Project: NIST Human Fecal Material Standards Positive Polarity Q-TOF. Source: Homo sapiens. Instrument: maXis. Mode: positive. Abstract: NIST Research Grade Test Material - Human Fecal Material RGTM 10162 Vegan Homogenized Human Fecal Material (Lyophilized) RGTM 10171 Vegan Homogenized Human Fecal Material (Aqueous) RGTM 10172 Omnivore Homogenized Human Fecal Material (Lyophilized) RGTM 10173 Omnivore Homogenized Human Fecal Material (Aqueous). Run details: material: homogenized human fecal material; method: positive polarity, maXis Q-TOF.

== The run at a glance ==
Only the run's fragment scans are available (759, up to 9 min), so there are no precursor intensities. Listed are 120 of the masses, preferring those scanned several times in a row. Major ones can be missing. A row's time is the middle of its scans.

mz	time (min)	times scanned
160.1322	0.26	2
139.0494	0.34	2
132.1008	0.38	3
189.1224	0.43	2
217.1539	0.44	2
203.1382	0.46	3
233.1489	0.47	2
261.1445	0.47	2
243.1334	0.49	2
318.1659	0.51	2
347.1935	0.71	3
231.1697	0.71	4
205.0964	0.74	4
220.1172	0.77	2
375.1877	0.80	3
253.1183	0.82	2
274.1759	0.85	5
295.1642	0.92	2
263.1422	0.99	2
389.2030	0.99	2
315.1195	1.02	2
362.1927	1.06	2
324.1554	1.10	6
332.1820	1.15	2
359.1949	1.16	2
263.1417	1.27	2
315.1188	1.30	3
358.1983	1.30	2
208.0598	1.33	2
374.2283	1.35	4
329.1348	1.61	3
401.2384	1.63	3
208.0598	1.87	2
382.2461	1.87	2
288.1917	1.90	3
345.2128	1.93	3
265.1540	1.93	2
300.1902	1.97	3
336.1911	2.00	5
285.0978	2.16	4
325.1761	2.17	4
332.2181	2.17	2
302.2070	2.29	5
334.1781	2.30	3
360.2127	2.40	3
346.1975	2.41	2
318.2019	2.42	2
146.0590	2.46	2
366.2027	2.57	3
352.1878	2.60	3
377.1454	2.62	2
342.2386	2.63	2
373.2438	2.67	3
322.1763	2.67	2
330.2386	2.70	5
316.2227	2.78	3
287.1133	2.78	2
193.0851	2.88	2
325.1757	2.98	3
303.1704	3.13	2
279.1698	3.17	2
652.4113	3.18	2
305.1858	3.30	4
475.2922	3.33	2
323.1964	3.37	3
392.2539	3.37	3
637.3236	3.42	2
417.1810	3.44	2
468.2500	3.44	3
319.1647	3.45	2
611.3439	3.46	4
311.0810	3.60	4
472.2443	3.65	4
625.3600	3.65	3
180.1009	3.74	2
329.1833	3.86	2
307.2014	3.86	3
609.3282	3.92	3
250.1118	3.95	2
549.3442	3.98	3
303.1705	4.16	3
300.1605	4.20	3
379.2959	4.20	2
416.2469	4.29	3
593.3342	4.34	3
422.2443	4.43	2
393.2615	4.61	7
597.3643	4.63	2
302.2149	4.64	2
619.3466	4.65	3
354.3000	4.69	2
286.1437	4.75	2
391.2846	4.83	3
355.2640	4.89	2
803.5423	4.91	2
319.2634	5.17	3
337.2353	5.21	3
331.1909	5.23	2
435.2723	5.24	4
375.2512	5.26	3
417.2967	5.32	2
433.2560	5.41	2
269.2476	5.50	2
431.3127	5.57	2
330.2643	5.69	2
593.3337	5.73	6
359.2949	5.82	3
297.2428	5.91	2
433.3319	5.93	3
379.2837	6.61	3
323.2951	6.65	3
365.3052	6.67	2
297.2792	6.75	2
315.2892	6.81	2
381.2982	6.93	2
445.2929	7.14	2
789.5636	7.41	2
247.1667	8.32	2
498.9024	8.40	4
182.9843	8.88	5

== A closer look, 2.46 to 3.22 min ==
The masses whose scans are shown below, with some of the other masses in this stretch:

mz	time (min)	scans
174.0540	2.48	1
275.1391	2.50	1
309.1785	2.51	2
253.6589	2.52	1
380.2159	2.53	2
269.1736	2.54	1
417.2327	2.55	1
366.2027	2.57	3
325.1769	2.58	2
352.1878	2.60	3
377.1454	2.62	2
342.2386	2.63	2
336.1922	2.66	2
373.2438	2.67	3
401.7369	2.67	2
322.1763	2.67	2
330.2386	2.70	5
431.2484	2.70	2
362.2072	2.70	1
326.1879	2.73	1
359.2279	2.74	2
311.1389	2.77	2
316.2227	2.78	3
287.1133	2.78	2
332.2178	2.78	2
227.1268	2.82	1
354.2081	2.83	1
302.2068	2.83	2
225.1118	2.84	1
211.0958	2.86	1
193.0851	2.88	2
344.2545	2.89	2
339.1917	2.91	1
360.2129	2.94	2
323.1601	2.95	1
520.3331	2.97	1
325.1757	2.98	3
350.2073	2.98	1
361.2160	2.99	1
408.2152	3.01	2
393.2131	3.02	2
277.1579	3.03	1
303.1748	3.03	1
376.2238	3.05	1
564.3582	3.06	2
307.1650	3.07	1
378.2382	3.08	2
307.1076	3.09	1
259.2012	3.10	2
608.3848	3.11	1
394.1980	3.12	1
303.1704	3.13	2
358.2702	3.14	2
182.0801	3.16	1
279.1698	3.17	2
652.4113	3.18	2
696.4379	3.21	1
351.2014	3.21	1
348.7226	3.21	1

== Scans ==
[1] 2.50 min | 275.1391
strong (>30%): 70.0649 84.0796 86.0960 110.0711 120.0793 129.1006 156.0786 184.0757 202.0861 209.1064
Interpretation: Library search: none. Tentative formulas, best first: C15H19N2O3+ 0.71. The first would be C15H18N2O3 as [M+H]+. Under C15H19N2O3+: assigned product ions: 209.1064 C14H13N2+, 202.0861 C12H12NO2+, 184.0757 C12H10NO+, 156.0786 C11H10N+, 129.1006 C6H13N2O+, 86.0960 C5H12N+, 84.0796 C5H10N+, 70.0649 C4H8N+. Precursor loses C3H9NO2 to 184.0757.

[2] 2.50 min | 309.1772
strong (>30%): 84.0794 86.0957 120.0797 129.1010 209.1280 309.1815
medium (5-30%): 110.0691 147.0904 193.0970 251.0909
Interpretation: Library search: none. No formula scored well. Fragments with one fitting formula: 147.0904 C9H11N2+, 86.0957 C5H12N+, 84.0794 C5H10N+. Often a marker: 86.0957 (leucine or isoleucine immonium), 84.0794 (lysine or pipecolate immonium); isomers are possible.

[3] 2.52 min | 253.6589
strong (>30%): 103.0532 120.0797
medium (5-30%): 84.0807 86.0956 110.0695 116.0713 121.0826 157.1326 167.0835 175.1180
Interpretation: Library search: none. No formula scored well.

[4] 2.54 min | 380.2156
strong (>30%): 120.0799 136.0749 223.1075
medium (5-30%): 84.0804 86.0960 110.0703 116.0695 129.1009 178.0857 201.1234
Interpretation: [M+H]+ of C19H29N3O5; a weak lead is Leu-Thr-Phe, CC(C)CC(N)C(=O)NC(C(=O)NC(Cc1ccccc1)C(=O)O)C(C)O or something close to it.
Peaks: 84.0804 C5H10N+; 86.0960 C5H12N+; 110.0703 C5H8N3+; 116.0695 C5H10NO2+; 129.1009 C6H13N2O+; 136.0749 C8H10NO+; 178.0857 C10H12NO2+; 201.1234 C9H17N2O3+ loss of C10H13NO2; 223.1075 C11H15N2O3+ loss of C8H15NO2

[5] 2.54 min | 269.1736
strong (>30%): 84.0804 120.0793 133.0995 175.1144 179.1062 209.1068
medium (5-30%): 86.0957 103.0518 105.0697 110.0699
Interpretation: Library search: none. No formula scored well. Fragments with one fitting formula: 110.0699 C5H8N3+, 105.0697 C8H9+, 86.0957 C5H12N+, 84.0804 C5H10N+. Often a marker: 110.0699 (histidine immonium), 86.0957 (leucine or isoleucine immonium), 84.0804 (lysine or pipecolate immonium); isomers are possible.

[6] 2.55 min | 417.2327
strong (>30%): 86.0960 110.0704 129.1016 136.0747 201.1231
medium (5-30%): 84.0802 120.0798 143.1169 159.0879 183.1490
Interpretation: Ion C18H33N4O7+, likely [M+H]+ of C18H32N4O7; structure open. This scan alone may not settle the call.
Peaks: 84.0802 C5H10N+; 86.0960 C5H12N+; 110.0704 C5H8N3+; 129.1016 C6H13N2O+; 136.0747 C8H10NO+; 143.1169 C7H15N2O+; 183.1490 C10H19N2O+; 201.1231 C9H17N2O3+

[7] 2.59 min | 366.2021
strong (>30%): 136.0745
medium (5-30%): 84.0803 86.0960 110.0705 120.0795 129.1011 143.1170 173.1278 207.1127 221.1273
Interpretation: Ion C18H28N3O5+, likely [M+H]+ of C18H27N3O5; structure open.
Chance of each structure for C18H27N3O5 [M+H]+: Tyr-Ala-Leu, CC(C)CC(NC(=O)C(C)NC(=O)C(N)Cc1ccc(O)cc1)C(=O)O: 6%; Tyr-Ile-Ala, CCC(C)C(NC(=O)C(N)Cc1ccc(O)cc1)C(=O)NC(C)C(=O)O: 3%; Tyr-Ala-Ile, CCC(C)C(NC(=O)C(C)NC(=O)C(N)Cc1ccc(O)cc1)C(=O)O: 3%; none of these: 88%
Peaks: 84.0803 C5H10N+; 86.0960 C5H12N+; 110.0705 C5H8N3+; 129.1011 C6H13N2O+; 136.0745 C8H10NO+; 143.1170 C7H15N2O+; 173.1278 C8H17N2O2+ loss of C10H11NO3; 207.1127 C11H15N2O2+ loss of C7H13NO3; 221.1273 C12H17N2O2+ loss of C6H11NO3

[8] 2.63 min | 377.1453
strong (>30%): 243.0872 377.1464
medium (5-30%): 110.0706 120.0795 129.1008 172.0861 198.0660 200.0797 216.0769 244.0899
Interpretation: Likely Riboflavin, Cc1cc2nc3c(=O)[nH]c(=O)nc-3n(CC(O)C(O)C(O)CO)c2cc1C (C17H20N4O6, [M+H]+). Likely class: Pteridines and derivatives.
Chance of each structure for C17H20N4O6 [M+H]+: Riboflavin, Cc1cc2nc3c(=O)[nH]c(=O)nc-3n(CC(O)C(O)C(O)CO)c2cc1C: 89%; none of these: 11%
Peaks: 110.0706 C5H8N3+; 129.1008 C6H13N2O+; 172.0861 C10H10N3+; 200.0797 C11H10N3O+ loss of C6H11NO5; 377.1464 precursor

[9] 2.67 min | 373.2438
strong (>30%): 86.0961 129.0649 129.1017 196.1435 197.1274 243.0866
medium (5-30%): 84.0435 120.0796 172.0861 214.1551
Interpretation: Ion C17H33N4O5+, likely [M+H]+ of C17H32N4O5; structure open.
Peaks: 84.0435 C4H6NO+; 86.0961 C5H12N+; 129.0649 C5H9N2O2+; 129.1017 C6H13N2O+; 172.0861 C10H10N3+; 196.1435 C10H18N3O+ loss of C7H15NO4; 197.1274 C10H17N2O2+ loss of C7H16N2O3

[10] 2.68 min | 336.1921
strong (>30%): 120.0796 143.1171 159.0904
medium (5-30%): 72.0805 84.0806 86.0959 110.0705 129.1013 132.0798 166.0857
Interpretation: Ion C17H26N3O4+, likely [M+H]+ of C17H25N3O4; structure open.
Chance of each structure for C17H25N3O4 [M+H]+: Gly-Leu-Phe, CC(C)CC(NC(=O)CN)C(=O)NC(Cc1ccccc1)C(=O)O: 14%; Ala-Val-Phe, CC(N)C(=O)NC(C(=O)NC(Cc1ccccc1)C(=O)O)C(C)C: 6%; Val-Ala-Phe, CC(NC(=O)C(N)C(C)C)C(=O)NC(Cc1ccccc1)C(=O)O: 6%; Leu-Gly-Phe, CC(C)CC(N)C(=O)NCC(=O)NC(Cc1ccccc1)C(=O)O: 3%; none of these: 71%
Peaks: 72.0805 C4H10N+; 84.0806 C5H10N+; 86.0959 C5H12N+; 110.0705 C5H8N3+; 129.1013 C6H13N2O+; 132.0798 C9H10N+; 143.1171 C7H15N2O+ loss of C10H11NO3; 159.0904 C10H11N2+ loss of C7H15NO4; 166.0857 C9H12NO2+ loss of C8H14N2O2

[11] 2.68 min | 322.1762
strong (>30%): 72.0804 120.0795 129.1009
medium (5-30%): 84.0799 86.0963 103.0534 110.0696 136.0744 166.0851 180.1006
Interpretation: Ion C16H24N3O4+, likely [M+H]+ of C16H23N3O4; structure open.
Peaks: 72.0804 C4H10N+; 84.0799 C5H10N+; 86.0963 C5H12N+; 103.0534 C8H7+; 110.0696 C5H8N3+; 129.1009 C6H13N2O+ loss of C10H11NO3; 136.0744 C8H10NO+ loss of C8H14N2O3; 166.0851 C9H12NO2+ loss of C7H12N2O2; 180.1006 C10H14NO2+ loss of C6H10N2O2

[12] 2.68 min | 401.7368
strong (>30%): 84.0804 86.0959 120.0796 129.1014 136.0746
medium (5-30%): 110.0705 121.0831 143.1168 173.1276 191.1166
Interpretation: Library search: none. No formula scored well. Fragments with one fitting formula: 86.0959 C5H12N+, 84.0804 C5H10N+. Often a marker: 86.0959 (leucine or isoleucine immonium), 84.0804 (lysine or pipecolate immonium); isomers are possible.

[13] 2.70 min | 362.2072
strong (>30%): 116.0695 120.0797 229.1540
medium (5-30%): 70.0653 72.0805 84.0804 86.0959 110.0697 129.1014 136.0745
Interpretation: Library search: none. Tentative formulas, best first: C19H28N3O4+ 0.26. Fragments with one fitting formula: 116.0695 C5H10NO2+, 86.0959 C5H12N+, 84.0804 C5H10N+, 72.0805 C4H10N+, 70.0653 C4H8N+. Often a marker: 86.0959 (leucine or isoleucine immonium), 84.0804 (lysine or pipecolate immonium), 70.0653 (proline immonium); isomers are possible.

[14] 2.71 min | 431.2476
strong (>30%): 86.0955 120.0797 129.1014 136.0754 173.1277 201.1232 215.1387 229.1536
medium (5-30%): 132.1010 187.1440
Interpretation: Ion formula probably C19H35N4O7+. This scan alone may not settle the call.
Peaks: 86.0955 C5H12N+; 129.1014 C6H13N2O+; 132.1010 C6H14NO2+; 136.0754 C8H10NO+; 173.1277 C8H17N2O2+; 187.1440 C9H19N2O2+; 201.1232 C9H17N2O3+; 215.1387 C10H19N2O3+; 229.1536 C11H21N2O3+

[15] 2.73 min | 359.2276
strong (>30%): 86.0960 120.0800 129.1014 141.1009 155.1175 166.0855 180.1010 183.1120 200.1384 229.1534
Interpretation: [M+H]+ of C16H30N4O5; a weak lead is Asn-Ile-Leu, CCC(C)C(NC(=O)C(N)CC(N)=O)C(=O)NC(CC(C)C)C(=O)O or something close to it. Likely class: Polypeptides. This scan alone may not settle the call.
Peaks: 86.0960 C5H12N+; 129.1014 C6H13N2O+; 141.1009 C7H13N2O+; 155.1175 C8H15N2O+; 166.0855 C9H12NO2+ loss of C7H19N3O3; 180.1010 C10H14NO2+ loss of C6H17N3O3; 183.1120 C9H15N2O2+ loss of C7H16N2O3; 200.1384 C9H18N3O2+ loss of C7H13NO3; 229.1534 C11H21N2O3+ loss of C5H10N2O2

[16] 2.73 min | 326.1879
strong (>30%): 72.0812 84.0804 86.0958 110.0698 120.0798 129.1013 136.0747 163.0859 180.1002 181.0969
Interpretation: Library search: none. No formula scored well. Fragments with one fitting formula: 86.0958 C5H12N+, 84.0804 C5H10N+, 72.0812 C4H10N+. Often a marker: 86.0958 (leucine or isoleucine immonium), 84.0804 (lysine or pipecolate immonium); isomers are possible.

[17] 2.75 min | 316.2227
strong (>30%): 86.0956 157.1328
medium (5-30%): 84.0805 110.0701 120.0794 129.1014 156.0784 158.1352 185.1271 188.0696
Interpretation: [M+H]+ of C15H29N3O4; a weak lead is Ala-Leu-Ile, CCC(C)C(NC(=O)C(CC(C)C)NC(=O)C(C)N)C(=O)O or something close to it.
Peaks: 84.0805 C5H10N+; 86.0956 C5H12N+; 110.0701 C5H8N3+; 129.1014 C6H13N2O+ loss of C9H17NO3; 157.1328 C8H17N2O+ loss of C7H13NO3; 185.1271 C9H17N2O2+ loss of C6H13NO2

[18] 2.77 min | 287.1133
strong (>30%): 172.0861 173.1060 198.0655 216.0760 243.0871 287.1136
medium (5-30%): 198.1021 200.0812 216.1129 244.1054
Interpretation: Likely 10-(2-hydroxyethyl)-7,8-dimethylbenzo[g]pteridine-2,4-dione, Cc1cc2nc3c(=O)[nH]c(=O)nc-3n(CCO)c2cc1C (C14H14N4O3, [M+H]+). Likely class: Pteridines and derivatives.
Chance of each structure for C14H14N4O3 [M+H]+: 10-(2-hydroxyethyl)-7,8-dimethylbenzo[g]pteridine-2,4-dione, Cc1cc2nc3c(=O)[nH]c(=O)nc-3n(CCO)c2cc1C: 77%; none of these: 23%
Peaks: 172.0861 C10H10N3+ loss of C4H5NO3; 173.1060 C11H13N2+ loss of C3H2N2O3; 198.0655 C11H8N3O+ loss of C3H7NO2; 198.1021 C12H12N3+ loss of C2H3NO3; 200.0812 C11H10N3O+ loss of C3H5NO2; 216.0760 C11H10N3O2+ loss of C3H5NO; 216.1129 C12H14N3O+ loss of C2HNO2; 244.1054 C13H14N3O2+ loss of HNCO; 287.1136 precursor

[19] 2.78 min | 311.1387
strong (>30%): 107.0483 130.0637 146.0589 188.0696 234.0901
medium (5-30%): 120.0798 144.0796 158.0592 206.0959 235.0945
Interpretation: [M+H]+ of C18H18N2O3; a weak lead is O=C(O)C(Cc1c[nH]c2ccccc12)NCc1ccc(O)cc1 or something close to it.
Chance of each structure for C18H18N2O3 [M+H]+: O=C(O)C(Cc1c[nH]c2ccccc12)NCc1ccc(O)cc1: 28%; O=C(O)C(Cc1c[nH]c2ccccc12)NCc1ccccc1O: 4%; none of these: 68%
Peaks: 107.0483 C7H7O+; 130.0637 C9H8N+ loss of C9H11NO3; 144.0796 C10H10N+ loss of C8H9NO3; 146.0589 C9H8NO+ loss of C9H11NO2; 158.0592 C10H8NO+ loss of C8H11NO2; 188.0696 C11H10NO2+ loss of C7H9NO; 206.0959 C15H12N+ loss of C3H7NO3; 234.0901 C16H12NO+ loss of C2H7NO2

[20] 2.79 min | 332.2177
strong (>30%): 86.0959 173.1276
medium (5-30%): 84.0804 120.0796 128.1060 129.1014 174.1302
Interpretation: Ion C15H30N3O5+, likely [M+H]+ of C15H29N3O5; structure open. Likely class: Carboxylic acids and derivatives.
Chance of each structure for C15H29N3O5 [M+H]+: Ser-Ile-Ile, CCC(C)C(NC(=O)C(NC(=O)C(N)CO)C(C)CC)C(=O)O: 16%; Ser-Ile-Leu, CCC(C)C(NC(=O)C(N)CO)C(=O)NC(CC(C)C)C(=O)O: 10%; Ser-Leu-Leu, CC(C)CC(NC(=O)C(CC(C)C)NC(=O)C(N)CO)C(=O)O: 4%; Ser-Leu-Ile, CCC(C)C(NC(=O)C(CC(C)C)NC(=O)C(N)CO)C(=O)O: 4%; none of these: 66%
Peaks: 84.0804 C5H10N+; 86.0959 C5H12N+; 128.1060 C7H14NO+; 129.1014 C6H13N2O+; 173.1276 C8H17N2O2+ loss of C7H13NO3

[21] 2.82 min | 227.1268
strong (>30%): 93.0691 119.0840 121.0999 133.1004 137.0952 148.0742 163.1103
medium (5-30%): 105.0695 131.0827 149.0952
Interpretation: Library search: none. No formula scored well. Precursor loses CH2O2 + H2O to 163.1103. Fragments with one fitting formula: 133.1004 C10H13+, 121.0999 C9H13+, 105.0695 C8H9+, 93.0691 C7H9+.

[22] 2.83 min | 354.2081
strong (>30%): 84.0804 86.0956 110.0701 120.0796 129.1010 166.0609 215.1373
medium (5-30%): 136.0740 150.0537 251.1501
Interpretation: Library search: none. No formula scored well. Fragments with one fitting formula: 86.0956 C5H12N+, 84.0804 C5H10N+. Often a marker: 86.0956 (leucine or isoleucine immonium), 84.0804 (lysine or pipecolate immonium); isomers are possible.

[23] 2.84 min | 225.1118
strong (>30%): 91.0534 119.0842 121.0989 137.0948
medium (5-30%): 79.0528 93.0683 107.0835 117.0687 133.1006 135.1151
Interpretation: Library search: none. No formula scored well. Precursor loses C5H8O4 to 93.0683, C6H10O4 to 79.0528. Fragments with one fitting formula: 133.1006 C10H13+, 119.0842 C9H11+, 117.0687 C9H9+, 91.0534 C7H7+. Often a marker: 91.0534 (benzyl or tropylium); isomers are possible.

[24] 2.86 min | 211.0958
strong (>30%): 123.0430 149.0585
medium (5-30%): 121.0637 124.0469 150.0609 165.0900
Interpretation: [M+H]+ of C11H14O4; best candidate, uncertain: O=C(O)CCCCc1cc(O)cc(O)c1.
Chance of each structure for C11H14O4 [M+H]+: O=C(O)CCCCc1cc(O)cc(O)c1: 58%; 5-34DiHydroxyPhenylValeric acid, O=C(O)CCCCc1ccc(O)c(O)c1: 6%; none of these: 36%
Peaks: 121.0637 C8H9O+ loss of C3H6O3; 123.0430 C7H7O2+ loss of C4H8O2; 149.0585 C9H9O2+ loss of C2H6O2; 165.0900 C10H13O2+ loss of CH2O2

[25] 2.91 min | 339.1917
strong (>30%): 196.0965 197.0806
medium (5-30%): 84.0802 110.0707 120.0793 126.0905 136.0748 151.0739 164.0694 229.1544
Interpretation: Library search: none. Tentative formulas, best first: C17H27N2O5+ 0.50. Fragments with one fitting formula: 84.0802 C5H10N+.

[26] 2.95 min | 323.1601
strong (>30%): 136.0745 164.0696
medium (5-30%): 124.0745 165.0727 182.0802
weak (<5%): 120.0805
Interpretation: Ion formula probably C16H23N2O5+.
Peaks: 124.0745 C7H10NO+ loss of C9H13NO4; 136.0745 C8H10NO+ loss of C8H13NO4; 164.0696 C9H10NO2+ loss of C7H13NO3; 182.0802 C9H12NO3+ loss of C7H11NO2

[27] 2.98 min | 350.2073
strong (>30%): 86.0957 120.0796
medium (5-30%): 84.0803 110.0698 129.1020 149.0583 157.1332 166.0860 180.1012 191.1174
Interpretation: [M+H]+ of C18H27N3O4; a weak lead is Ala-Phe-Leu, CC(C)CC(NC(=O)C(Cc1ccccc1)NC(=O)C(C)N)C(=O)O or something close to it. This scan alone may not settle the call.
Chance of each structure for C18H27N3O4 [M+H]+: Ala-Phe-Leu, CC(C)CC(NC(=O)C(Cc1ccccc1)NC(=O)C(C)N)C(=O)O: 8%; Ala-Phe-Ile, CCC(C)C(NC(=O)C(Cc1ccccc1)NC(=O)C(C)N)C(=O)O: 5%; Ala-Leu-Phe, CC(C)CC(NC(=O)C(C)N)C(=O)NC(Cc1ccccc1)C(=O)O: 3%; Ala-Ile-Phe, CCC(C)C(NC(=O)C(C)N)C(=O)NC(Cc1ccccc1)C(=O)O: 3%; none of these: 81%
Peaks: 84.0803 C5H10N+; 86.0957 C5H12N+; 110.0698 C5H8N3+; 129.1020 C6H13N2O+; 149.0583 C9H9O2+; 157.1332 C8H17N2O+ loss of C10H11NO3; 166.0860 C9H12NO2+ loss of C9H16N2O2; 180.1012 C10H14NO2+ loss of C8H14N2O2; 191.1174 C11H15N2O+ loss of C7H13NO3

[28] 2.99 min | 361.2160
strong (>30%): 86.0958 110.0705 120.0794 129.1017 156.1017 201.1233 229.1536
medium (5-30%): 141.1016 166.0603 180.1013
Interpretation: Ion formula probably C16H30N3O6+. The selected precursor is its M+1 isotope peak.

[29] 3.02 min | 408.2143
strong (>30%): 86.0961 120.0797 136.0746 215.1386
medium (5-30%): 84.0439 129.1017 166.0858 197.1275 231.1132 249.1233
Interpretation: [M+H]+ of C20H29N3O6; a weak lead is Glu-Leu-Phe, CC(C)CC(NC(=O)C(N)CCC(=O)O)C(=O)NC(Cc1ccccc1)C(=O)O or something close to it. Likely class: Polypeptides.
Peaks: 84.0439 C4H6NO+; 86.0961 C5H12N+; 129.1017 C6H13N2O+; 136.0746 C8H10NO+; 166.0858 C9H12NO2+; 197.1275 C10H17N2O2+; 215.1386 C10H19N2O3+ loss of C10H11NO3; 249.1233 C13H17N2O3+ loss of C7H13NO3

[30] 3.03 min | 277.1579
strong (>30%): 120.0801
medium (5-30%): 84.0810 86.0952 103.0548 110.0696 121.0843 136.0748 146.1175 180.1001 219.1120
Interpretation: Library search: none. Tentative formulas, best first: C12H25N2O3S+ 0.44. Fragments with one fitting formula: 146.1175 C7H16NO2+, 86.0952 C5H12N+, 84.0810 C5H10N+. Often a marker: 86.0952 (leucine or isoleucine immonium); isomers are possible.

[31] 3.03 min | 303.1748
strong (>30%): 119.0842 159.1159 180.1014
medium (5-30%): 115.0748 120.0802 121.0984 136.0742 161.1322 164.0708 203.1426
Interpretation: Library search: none. Tentative formulas, best first: C14H27N2O3S+ 0.10. Fragments with one fitting formula: 159.1159 C12H15+, 119.0842 C9H11+.

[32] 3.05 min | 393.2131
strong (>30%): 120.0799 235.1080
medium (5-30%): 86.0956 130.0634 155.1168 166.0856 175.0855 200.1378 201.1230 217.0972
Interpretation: [M+H]+ of C19H28N4O5; a weak lead is Leu-Asn-Phe, CC(C)CC(N)C(=O)NC(CC(N)=O)C(=O)NC(Cc1ccccc1)C(=O)O or something close to it. Likely class: Polypeptides.
Peaks: 86.0956 C5H12N+; 130.0634 C9H8N+; 155.1168 C8H15N2O+; 166.0856 C9H12NO2+; 175.0855 C10H11N2O+; 200.1378 C9H18N3O2+ loss of C10H11NO3; 201.1230 C9H17N2O3+ loss of C10H12N2O2; 217.0972 C12H13N2O2+ loss of C7H16N2O3

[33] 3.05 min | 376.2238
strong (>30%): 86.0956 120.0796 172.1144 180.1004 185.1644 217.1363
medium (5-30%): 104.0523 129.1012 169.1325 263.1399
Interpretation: Ion formula probably C20H30N3O4+. This spectrum alone may not be enough to confirm it.
Peaks: 86.0956 C5H12N+; 129.1012 C6H13N2O+; 169.1325 C9H17N2O+; 180.1004 C10H14NO2+ loss of C10H16N2O2; 185.1644 C10H21N2O+ loss of C10H9NO3

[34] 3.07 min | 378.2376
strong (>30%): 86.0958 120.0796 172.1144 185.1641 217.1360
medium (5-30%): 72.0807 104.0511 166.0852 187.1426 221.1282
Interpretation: [M+H]+ of C20H31N3O4; a weak lead is Val-Leu-Phe, CC(C)CC(NC(=O)C(N)C(C)C)C(=O)NC(Cc1ccccc1)C(=O)O or something close to it. Likely class: Polypeptides.
Peaks: 72.0807 C4H10N+; 86.0958 C5H12N+; 166.0852 C9H12NO2+; 185.1641 C10H21N2O+ loss of C10H11NO3; 187.1426 C9H19N2O2+ loss of C11H13NO2; 221.1282 C12H17N2O2+ loss of C8H15NO2

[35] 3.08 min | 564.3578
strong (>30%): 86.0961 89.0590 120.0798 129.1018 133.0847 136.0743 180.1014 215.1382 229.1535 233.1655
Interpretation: The ion is C24H54NO13+. This scan alone may not settle the call.

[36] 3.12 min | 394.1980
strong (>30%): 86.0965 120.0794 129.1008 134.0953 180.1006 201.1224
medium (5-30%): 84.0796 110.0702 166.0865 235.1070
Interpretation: [M+H]+ of C19H27N3O6; a weak lead is Leu-Asp-Phe, CC(C)CC(N)C(=O)NC(CC(=O)O)C(=O)NC(Cc1ccccc1)C(=O)O or something close to it.
Peaks: 84.0796 C5H10N+; 86.0965 C5H12N+; 110.0702 C5H8N3+; 129.1008 C6H13N2O+; 134.0953 C9H12N+; 180.1006 C10H14NO2+; 201.1224 C9H17N2O3+ loss of C10H11NO3; 235.1070 C12H15N2O3+ loss of C7H13NO3

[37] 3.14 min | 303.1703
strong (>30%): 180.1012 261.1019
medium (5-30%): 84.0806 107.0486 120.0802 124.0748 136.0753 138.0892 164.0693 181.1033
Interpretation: Ion C17H23N2O3+, likely [M+H]+ of C17H22N2O3; structure open. This scan alone may not settle the call.
Peaks: 84.0806 C5H10N+; 107.0486 C7H7O+ loss of C10H16N2O2; 124.0748 C7H10NO+ loss of C10H13NO2; 136.0753 C8H10NO+ loss of C9H13NO2; 138.0892 C8H12NO+ loss of C9H11NO2; 164.0693 C9H10NO2+ loss of C8H13NO; 180.1012 C10H14NO2+ loss of C7H9NO

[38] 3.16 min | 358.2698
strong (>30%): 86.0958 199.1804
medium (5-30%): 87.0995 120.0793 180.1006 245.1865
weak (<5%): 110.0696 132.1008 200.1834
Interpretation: Ion C18H36N3O4+, likely [M+H]+ of C18H35N3O4; structure open.
Chance of each structure for C18H35N3O4 [M+H]+: Leu-leu-leu, CC(C)CC(N)C(=O)NC(CC(C)C)C(=O)NC(CC(C)C)C(=O)O: 15%; Ile-Ile-Ile, CCC(C)C(N)C(=O)NC(C(=O)NC(C(=O)O)C(C)CC)C(C)CC: 4%; none of these: 81%
Peaks: 86.0958 C5H12N+; 110.0696 C5H8N3+; 132.1008 C6H14NO2+; 180.1006 C10H14NO2+; 199.1804 C11H23N2O+ loss of C7H13NO3

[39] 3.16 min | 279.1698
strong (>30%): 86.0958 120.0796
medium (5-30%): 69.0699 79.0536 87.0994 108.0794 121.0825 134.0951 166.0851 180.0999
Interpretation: [M+H]+ of C15H22N2O3; a weak lead is H-Ile-Phe, CCC(C)C(N)C(=O)NC(Cc1ccccc1)C(=O)O or something close to it. Likely class: Carboxylic acids and derivatives.
Peaks: 69.0699 C5H9+; 79.0536 C6H7+; 86.0958 C5H12N+ loss of C10H11NO3; 108.0794 C7H10N+ loss of C8H13NO3; 134.0951 C9H12N+ loss of C6H11NO3; 166.0851 C9H12NO2+ loss of C6H11NO; 180.0999 C10H14NO2+ loss of C5H9NO

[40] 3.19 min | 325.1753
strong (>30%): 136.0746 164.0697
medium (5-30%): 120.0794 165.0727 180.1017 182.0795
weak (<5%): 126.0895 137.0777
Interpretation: Ion formula probably C16H25N2O5+. This spectrum alone may not be enough to confirm it.
Peaks: 126.0895 C7H12NO+ loss of C9H13NO4; 136.0746 C8H10NO+ loss of C8H15NO4; 164.0697 C9H10NO2+ loss of C7H15NO3; 180.1017 C10H14NO2+ loss of C6H11NO3; 182.0795 C9H12NO3+ loss of C7H13NO2

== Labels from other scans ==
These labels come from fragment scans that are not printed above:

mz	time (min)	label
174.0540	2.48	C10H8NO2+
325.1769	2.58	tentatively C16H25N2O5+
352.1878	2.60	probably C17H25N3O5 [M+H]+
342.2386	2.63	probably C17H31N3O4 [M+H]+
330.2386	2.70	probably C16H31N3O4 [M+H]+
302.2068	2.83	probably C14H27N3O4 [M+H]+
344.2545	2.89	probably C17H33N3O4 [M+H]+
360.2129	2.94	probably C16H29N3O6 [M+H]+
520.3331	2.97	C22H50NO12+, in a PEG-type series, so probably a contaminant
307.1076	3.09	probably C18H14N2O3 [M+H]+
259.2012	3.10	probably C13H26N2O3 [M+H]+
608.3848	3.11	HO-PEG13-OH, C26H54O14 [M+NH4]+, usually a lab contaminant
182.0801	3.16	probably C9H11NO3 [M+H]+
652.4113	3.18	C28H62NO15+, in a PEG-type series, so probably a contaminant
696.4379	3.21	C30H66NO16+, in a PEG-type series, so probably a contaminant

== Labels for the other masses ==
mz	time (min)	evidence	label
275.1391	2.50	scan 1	unknown
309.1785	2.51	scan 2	unknown
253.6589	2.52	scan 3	unknown
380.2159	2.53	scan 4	tentatively Leu-Thr-Phe or an isomer, C19H29N3O5 [M+H]+
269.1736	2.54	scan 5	unknown
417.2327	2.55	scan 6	probably C18H32N4O7 [M+H]+
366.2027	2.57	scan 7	probably C18H27N3O5 [M+H]+
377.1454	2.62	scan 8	likely Riboflavin, C17H20N4O6 [M+H]+
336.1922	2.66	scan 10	probably C17H25N3O4 [M+H]+
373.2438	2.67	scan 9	probably C17H32N4O5 [M+H]+
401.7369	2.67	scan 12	unknown
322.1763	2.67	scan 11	probably C16H23N3O4 [M+H]+
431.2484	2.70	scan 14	tentatively C19H35N4O7+
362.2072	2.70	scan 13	unknown
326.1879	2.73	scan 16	unknown
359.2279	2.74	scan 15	tentatively Asn-Ile-Leu or an isomer, C16H30N4O5 [M+H]+
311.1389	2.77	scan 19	tentatively O=C(O)C(Cc1c[nH]c2ccccc12)NCc1ccc(O)cc1 or an isomer, C18H18N2O3 [M+H]+
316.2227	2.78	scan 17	tentatively Ala-Leu-Ile or an isomer, C15H29N3O4 [M+H]+
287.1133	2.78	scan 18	likely 10-(2-hydroxyethyl)-7,8-dimethylbenzo[g]pteridine-2,4-dione, C14H14N4O3 [M+H]+
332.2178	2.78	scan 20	probably C15H29N3O5 [M+H]+
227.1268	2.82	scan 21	unknown
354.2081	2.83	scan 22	unknown
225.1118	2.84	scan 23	unknown
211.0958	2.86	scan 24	tentatively O=C(O)CCCCc1cc(O)cc(O)c1, C11H14O4 [M+H]+
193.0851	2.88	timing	probably [M+H-H2O]+ of the molecule that gives 211.0958 (tentatively O=C(O)CCCCc1cc(O)cc(O)c1)
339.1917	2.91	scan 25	unknown
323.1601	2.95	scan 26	tentatively C16H23N2O5+
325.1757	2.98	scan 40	tentatively C16H25N2O5+
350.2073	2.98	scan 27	tentatively Ala-Phe-Leu or an isomer, C18H27N3O4 [M+H]+
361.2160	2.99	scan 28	perhaps an isotope peak of C16H30N3O6+
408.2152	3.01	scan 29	tentatively Glu-Leu-Phe or an isomer, C20H29N3O6 [M+H]+
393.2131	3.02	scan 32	tentatively Leu-Asn-Phe or an isomer, C19H28N4O5 [M+H]+
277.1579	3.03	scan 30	unknown
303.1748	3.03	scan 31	unknown
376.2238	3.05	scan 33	tentatively C20H30N3O4+
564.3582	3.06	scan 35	probably C24H54NO13+, in a PEG-type series, so probably a contaminant
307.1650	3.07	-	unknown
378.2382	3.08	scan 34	tentatively Val-Leu-Phe or an isomer, C20H31N3O4 [M+H]+
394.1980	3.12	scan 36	tentatively Leu-Asp-Phe or an isomer, C19H27N3O6 [M+H]+
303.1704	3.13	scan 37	probably C17H22N2O3 [M+H]+
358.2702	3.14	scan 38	probably C18H35N3O4 [M+H]+
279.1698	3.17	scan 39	tentatively H-Ile-Phe or an isomer, C15H22N2O3 [M+H]+
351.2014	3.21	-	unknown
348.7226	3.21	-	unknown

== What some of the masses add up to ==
- At 2.86 min, 2 masses probably come from one molecule, tentatively O=C(O)CCCCc1cc(O)cc(O)c1 (C11H14O4): 211.0958 [M+H]+ and 193.0851 [M+H-H2O]+.